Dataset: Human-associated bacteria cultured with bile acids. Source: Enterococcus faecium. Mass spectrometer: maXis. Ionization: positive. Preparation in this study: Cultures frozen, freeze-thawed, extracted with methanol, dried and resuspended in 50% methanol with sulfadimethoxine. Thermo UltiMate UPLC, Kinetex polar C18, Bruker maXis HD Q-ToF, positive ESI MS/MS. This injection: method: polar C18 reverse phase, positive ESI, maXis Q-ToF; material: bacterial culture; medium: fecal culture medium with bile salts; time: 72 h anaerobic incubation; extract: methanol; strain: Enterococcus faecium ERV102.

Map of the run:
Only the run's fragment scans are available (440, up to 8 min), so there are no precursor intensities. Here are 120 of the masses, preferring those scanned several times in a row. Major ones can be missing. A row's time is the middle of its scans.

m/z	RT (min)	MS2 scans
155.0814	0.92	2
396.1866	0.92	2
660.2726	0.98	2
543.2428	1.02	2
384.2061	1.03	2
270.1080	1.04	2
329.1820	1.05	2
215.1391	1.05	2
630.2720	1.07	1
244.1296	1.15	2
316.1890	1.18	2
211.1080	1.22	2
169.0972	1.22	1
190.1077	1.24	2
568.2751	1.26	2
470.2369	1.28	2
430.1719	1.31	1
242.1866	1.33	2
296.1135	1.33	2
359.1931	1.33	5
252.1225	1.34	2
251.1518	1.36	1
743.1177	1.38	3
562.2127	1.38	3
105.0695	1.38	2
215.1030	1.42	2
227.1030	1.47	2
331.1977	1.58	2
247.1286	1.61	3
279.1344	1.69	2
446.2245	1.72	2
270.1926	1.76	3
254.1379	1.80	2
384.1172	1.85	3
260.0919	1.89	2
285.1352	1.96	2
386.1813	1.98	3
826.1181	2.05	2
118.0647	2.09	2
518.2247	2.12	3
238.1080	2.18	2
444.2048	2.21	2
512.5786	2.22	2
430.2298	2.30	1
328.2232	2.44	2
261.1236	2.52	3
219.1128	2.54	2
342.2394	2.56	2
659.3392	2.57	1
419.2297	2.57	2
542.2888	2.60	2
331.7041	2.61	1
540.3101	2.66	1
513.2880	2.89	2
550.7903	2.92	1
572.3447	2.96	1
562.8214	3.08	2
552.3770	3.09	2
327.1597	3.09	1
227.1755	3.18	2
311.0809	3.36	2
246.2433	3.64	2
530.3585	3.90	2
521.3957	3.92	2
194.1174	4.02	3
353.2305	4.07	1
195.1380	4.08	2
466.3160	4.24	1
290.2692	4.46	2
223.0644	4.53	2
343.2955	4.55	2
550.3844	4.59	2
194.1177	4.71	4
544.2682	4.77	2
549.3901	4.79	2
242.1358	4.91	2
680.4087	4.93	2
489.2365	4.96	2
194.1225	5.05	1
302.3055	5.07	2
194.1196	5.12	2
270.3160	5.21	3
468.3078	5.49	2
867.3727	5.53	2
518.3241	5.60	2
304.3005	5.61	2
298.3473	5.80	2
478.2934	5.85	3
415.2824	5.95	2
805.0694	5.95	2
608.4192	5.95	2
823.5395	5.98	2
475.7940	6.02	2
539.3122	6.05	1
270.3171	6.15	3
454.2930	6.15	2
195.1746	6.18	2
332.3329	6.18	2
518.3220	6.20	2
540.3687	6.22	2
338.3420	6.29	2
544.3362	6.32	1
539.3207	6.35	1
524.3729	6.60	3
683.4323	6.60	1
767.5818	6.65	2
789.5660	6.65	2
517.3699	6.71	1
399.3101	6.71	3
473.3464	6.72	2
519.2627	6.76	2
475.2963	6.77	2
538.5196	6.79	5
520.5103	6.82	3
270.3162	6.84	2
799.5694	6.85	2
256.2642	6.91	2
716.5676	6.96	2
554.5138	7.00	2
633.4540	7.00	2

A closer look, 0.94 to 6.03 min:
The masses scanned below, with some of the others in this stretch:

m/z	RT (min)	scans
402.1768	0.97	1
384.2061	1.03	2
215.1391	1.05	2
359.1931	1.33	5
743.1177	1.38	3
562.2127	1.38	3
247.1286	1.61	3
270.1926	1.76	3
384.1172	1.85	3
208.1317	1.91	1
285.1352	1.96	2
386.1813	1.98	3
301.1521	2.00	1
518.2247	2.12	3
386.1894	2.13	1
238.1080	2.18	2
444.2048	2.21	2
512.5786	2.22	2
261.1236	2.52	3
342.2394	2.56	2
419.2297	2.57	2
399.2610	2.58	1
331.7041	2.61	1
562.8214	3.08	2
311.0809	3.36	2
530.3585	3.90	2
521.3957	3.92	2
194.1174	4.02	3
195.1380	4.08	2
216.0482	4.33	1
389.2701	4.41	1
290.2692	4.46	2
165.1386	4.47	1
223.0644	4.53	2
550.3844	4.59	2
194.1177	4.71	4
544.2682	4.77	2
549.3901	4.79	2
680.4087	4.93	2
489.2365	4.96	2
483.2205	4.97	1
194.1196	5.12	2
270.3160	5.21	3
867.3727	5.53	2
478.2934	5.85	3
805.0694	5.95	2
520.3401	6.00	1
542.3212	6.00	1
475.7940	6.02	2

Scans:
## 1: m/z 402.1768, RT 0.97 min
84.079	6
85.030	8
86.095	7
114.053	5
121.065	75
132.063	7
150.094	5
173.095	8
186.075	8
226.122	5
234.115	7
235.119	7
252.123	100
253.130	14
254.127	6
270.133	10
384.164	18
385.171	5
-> Likely formula C18H27NO9 ([M+H]+, ion C18H28NO9+).
Peak formulas, by exact mass:
  384.164: C18H26NO8+
  270.133: C13H20NO5+
  253.130: C13H19NO4+•
  252.123: C13H18NO4+
  226.122: C15H16NO+
  186.075: C8H12NO4+
  173.095: C12H13O+
  121.065: C8H9O+
  86.095: C5H12N+

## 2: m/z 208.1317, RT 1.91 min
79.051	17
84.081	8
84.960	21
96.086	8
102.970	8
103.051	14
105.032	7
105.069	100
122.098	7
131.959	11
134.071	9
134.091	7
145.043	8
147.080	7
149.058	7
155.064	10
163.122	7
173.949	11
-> Low-mass fragments fit 163.122 C10H15N2+, 105.069 C8H9+, 84.081 C5H10N+.

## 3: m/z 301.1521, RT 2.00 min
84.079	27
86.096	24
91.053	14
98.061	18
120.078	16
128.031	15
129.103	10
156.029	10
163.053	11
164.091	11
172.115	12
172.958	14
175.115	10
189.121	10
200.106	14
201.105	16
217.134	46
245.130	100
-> Low-mass fragments fit 156.029 C6H6NO4+, 86.096 C5H12N+.

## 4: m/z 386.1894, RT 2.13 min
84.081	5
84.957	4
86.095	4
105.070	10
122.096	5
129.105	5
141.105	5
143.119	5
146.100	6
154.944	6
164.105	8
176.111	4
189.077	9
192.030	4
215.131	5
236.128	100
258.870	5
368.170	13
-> Low-mass fragments fit 105.070 C8H9+, 84.081 C5H10N+.

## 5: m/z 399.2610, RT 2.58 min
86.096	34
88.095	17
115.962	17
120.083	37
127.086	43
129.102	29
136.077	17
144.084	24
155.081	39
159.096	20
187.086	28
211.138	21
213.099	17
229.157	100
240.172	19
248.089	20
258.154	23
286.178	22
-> Likely formula C19H34N4O5 ([M+H]+, ion C19H35N4O5+).

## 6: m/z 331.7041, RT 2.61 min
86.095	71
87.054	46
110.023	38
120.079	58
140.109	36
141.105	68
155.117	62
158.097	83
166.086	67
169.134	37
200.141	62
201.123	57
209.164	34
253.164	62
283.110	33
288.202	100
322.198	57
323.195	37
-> Low-mass fragments fit 110.023 C5H4NO2+, 87.054 C3H7N2O+.

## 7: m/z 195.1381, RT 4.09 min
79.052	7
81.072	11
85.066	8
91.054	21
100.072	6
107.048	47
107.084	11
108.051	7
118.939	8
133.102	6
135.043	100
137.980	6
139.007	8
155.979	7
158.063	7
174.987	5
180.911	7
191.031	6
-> Likely formula C12H18O2 ([M+H]+, ion C12H19O2+). Some main peaks are unassigned, so the spectrum may be mixed.

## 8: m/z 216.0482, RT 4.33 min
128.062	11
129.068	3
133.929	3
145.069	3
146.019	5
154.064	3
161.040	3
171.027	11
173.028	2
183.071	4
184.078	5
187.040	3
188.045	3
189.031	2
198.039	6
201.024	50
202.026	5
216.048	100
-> Likely formula C12H9NOS ([M+H]+, ion C12H10NOS+). A better scan would help confirm this.
Peak formulas, by exact mass:
  216.048: C12H10NOS+ precursor
  201.024: C11H7NOS+•
  154.064: C11H8N+
  128.062: C10H8+•

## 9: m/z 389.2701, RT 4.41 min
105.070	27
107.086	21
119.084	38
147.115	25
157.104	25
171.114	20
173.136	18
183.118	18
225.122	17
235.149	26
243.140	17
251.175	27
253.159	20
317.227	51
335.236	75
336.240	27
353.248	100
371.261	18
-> Likely formula C24H36O4 ([M+H]+, ion C24H37O4+).

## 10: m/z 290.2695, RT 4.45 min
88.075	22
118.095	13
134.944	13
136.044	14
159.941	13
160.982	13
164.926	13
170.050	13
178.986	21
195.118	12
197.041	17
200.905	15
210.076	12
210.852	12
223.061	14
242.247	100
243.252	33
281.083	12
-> Best ion formula, uncertain: C16H36NO3+. Some main peaks are unassigned, so the spectrum may be mixed.

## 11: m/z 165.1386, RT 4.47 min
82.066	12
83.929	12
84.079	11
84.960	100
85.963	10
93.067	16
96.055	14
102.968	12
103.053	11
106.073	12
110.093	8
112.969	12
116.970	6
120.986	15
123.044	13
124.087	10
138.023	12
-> Low-mass fragments fit 82.066 C5H8N+.

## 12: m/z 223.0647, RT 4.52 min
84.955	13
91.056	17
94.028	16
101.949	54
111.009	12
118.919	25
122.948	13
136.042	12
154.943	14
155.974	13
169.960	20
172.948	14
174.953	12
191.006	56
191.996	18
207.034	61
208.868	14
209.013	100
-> Best ion formula, uncertain: C9H19S3+. A better scan would help confirm this. Some main peaks are unassigned, so the spectrum may be mixed.

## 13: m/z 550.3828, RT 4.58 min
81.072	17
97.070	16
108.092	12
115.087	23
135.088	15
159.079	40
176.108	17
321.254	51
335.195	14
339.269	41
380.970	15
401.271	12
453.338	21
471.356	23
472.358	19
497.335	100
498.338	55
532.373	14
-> Best ion formula, uncertain: C30H52N3O6+. A better scan would help confirm this.
Peak formulas, by exact mass:
  532.373: C30H50N3O5+
  497.335: C30H45N2O4+
  471.356: C29H47N2O3+
  401.271: C28H35NO+•
  339.269: C24H35O+
  335.195: C18H27N2O4+
  321.254: C19H33N2O2+
  159.079: C9H9N3+•
Candidates for C30H51N3O6 [M+H]+, with the chance of each:
  Citrulline-DCA, CC(CCC(=O)NC(CCCNC(N)=O)C(=O)O)C1CCC2C3CCC4CC(O)CCC4(C)C3CC(O)C12C, p=0.12
  Citrulline-UDCA, CC(CCC(=O)NC(CCCNC(N)=O)C(=O)O)C1CCC2C3C(O)CC4CC(O)CCC4(C)C3CCC12C, p=0.10
  other, p=0.78

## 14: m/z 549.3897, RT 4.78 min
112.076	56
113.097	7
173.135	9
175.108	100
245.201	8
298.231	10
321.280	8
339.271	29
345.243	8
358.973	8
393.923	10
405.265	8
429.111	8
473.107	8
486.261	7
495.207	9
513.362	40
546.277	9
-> Likely formula C31H52N2O6 ([M+H]+, ion C31H53N2O6+). Likely class: Steroids and steroid derivatives.
Peak formulas, by exact mass:
  345.243: C22H33O3+
  245.201: C16H25N2+
  175.108: C7H15N2O3+
  112.076: C6H10NO+
Candidates for C31H52N2O6 [M+H]+, with the chance of each:
  CC(=O)NC(CCCNC(=O)CCC(C)C1CCC2C3C(O)CC4CC(O)CCC4(C)C3CCC12C)C(=O)O, p=0.32
  CC(=O)NC(CCCNC(=O)CCC(C)C1CCC2C3CC(O)C4CC(O)CCC4(C)C3CCC12C)C(=O)O, p=0.10
  CC(=O)NC(CCCNC(=O)CCC(C)C1CCC2C3CCC4CC(O)CCC4(C)C3CC(O)C12C)C(=O)O, p=0.09
  CC(NC(=O)CCCNC(=O)CCC(C)C1CCC2C3C(O)CC4CC(O)CCC4(C)C3CCC12C)C(=O)O (in silico), p=0.03
  other, p=0.46

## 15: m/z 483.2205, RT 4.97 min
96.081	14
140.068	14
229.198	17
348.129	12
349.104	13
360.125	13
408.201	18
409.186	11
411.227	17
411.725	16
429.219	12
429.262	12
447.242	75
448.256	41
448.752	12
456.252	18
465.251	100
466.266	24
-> Losses from the precursor: HCl to 447.242. Low-mass fragments fit 96.081 C6H10N+.

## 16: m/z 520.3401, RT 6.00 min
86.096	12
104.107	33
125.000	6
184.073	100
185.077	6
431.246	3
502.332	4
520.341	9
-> LPC 18:2, C26H50NO7P, [M+H]+; lysophosphatidylcholine by its class-specific fragments.
Peak formulas, by exact mass:
  520.341: C26H51NO7P+ precursor
  184.073: C5H15NO4P+
  125.000: C2H6O4P+
  104.107: C5H14NO+
  86.096: C5H12N+

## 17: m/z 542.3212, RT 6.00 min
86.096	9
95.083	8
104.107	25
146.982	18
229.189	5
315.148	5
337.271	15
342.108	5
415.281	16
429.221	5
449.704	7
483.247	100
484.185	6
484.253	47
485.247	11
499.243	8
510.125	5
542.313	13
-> Elutes with scan 16, and together they fit one molecule, C26H50NO7P, as [M+H]+ there and [M+Na]+ here. That would make the ion C26H50NNaO7P+.
Peak formulas, by exact mass:
  483.247: C23H41NaO7P+
  104.107: C5H14NO+
  86.096: C5H12N+

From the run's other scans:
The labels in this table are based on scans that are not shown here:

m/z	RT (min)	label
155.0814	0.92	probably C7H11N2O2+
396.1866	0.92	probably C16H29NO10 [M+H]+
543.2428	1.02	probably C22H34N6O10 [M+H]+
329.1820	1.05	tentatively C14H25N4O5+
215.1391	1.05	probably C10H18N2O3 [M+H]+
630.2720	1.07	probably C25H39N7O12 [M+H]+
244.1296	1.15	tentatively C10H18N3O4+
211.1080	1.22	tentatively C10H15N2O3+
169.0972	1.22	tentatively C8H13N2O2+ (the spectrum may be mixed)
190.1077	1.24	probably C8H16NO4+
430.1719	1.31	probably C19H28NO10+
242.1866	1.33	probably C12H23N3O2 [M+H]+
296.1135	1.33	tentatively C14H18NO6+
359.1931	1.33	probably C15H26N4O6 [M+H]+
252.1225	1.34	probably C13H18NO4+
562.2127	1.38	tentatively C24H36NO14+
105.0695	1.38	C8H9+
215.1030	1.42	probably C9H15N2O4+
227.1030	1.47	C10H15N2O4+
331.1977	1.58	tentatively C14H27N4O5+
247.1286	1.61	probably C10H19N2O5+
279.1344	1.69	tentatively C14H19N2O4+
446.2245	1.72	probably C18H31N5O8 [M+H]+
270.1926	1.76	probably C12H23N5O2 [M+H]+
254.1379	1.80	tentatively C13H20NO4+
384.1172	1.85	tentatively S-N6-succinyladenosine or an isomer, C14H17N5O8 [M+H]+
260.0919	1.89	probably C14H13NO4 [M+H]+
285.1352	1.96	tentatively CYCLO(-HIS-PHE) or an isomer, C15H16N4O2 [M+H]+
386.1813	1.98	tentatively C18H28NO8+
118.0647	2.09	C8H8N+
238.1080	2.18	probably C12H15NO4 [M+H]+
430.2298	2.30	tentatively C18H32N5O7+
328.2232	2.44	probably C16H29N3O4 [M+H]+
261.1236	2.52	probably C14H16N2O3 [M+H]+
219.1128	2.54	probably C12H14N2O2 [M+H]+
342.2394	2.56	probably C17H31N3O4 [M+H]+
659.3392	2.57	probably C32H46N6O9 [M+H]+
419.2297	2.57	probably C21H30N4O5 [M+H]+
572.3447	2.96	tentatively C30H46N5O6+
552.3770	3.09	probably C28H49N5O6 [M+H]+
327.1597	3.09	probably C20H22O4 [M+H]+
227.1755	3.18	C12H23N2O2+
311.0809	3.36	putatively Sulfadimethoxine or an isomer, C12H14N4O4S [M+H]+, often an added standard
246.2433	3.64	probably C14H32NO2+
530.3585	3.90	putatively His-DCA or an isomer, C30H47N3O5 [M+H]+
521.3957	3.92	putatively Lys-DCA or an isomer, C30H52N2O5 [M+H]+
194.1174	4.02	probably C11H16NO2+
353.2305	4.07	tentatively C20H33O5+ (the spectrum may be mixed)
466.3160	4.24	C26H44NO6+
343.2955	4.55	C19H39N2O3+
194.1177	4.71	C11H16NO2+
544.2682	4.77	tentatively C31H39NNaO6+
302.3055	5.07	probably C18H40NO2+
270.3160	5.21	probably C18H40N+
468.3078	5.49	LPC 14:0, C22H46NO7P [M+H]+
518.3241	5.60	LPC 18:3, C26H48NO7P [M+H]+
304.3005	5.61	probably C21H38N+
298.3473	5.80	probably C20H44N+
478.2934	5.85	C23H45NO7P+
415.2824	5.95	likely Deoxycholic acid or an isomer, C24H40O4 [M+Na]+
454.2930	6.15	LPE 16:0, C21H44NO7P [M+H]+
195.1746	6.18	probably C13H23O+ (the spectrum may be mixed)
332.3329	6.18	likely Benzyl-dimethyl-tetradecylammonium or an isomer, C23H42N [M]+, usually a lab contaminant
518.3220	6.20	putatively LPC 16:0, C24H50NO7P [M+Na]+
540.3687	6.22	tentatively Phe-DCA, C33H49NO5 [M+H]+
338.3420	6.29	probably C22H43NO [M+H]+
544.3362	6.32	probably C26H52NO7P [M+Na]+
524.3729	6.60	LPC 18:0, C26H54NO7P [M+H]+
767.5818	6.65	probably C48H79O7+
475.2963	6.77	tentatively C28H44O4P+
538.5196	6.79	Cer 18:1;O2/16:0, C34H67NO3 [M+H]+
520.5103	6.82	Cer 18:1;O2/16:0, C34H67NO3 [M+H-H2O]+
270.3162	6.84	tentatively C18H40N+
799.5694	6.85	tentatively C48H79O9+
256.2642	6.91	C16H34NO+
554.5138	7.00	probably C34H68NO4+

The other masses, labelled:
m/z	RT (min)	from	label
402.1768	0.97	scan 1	probably C18H27NO9 [M+H]+
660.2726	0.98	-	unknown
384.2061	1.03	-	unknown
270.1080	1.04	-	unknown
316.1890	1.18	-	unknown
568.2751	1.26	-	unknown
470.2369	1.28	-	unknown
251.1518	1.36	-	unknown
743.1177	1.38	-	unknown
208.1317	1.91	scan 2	unknown
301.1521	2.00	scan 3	unknown
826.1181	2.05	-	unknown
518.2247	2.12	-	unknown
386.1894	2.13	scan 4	unknown
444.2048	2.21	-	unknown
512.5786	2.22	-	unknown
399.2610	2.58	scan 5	probably C19H34N4O5 [M+H]+
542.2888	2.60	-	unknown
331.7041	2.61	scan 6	unknown
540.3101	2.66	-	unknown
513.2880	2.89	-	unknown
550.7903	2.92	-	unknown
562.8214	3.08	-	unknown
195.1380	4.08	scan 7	probably C12H18O2 [M+H]+ (the spectrum may be mixed)
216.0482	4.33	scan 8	probably C12H9NOS [M+H]+
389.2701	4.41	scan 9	probably C24H36O4 [M+H]+
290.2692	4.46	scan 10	tentatively C16H36NO3+ (the spectrum may be mixed)
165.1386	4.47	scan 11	unknown
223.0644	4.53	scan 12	tentatively C9H19S3+ (the spectrum may be mixed)
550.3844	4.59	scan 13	tentatively C30H52N3O6+
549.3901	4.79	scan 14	probably C31H52N2O6 [M+H]+
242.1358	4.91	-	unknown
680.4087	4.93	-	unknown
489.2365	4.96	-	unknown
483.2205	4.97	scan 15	unknown
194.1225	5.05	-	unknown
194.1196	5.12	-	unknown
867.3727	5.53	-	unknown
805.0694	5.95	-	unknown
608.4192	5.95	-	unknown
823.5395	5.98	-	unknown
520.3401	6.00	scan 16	LPC 18:2, C26H50NO7P [M+H]+
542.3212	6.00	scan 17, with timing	probably [M+Na]+ of the molecule that gives 520.3401 (LPC 18:2)
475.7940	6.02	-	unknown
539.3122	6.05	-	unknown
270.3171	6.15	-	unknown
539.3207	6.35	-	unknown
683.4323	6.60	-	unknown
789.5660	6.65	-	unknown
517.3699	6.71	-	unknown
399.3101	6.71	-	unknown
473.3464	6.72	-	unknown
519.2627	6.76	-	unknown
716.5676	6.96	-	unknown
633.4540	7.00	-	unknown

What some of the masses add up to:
- At 6.00 min, 2 masses probably come from one molecule, LPC 18:2 (C26H50NO7P): 520.3401 [M+H]+ and 542.3212 [M+Na]+.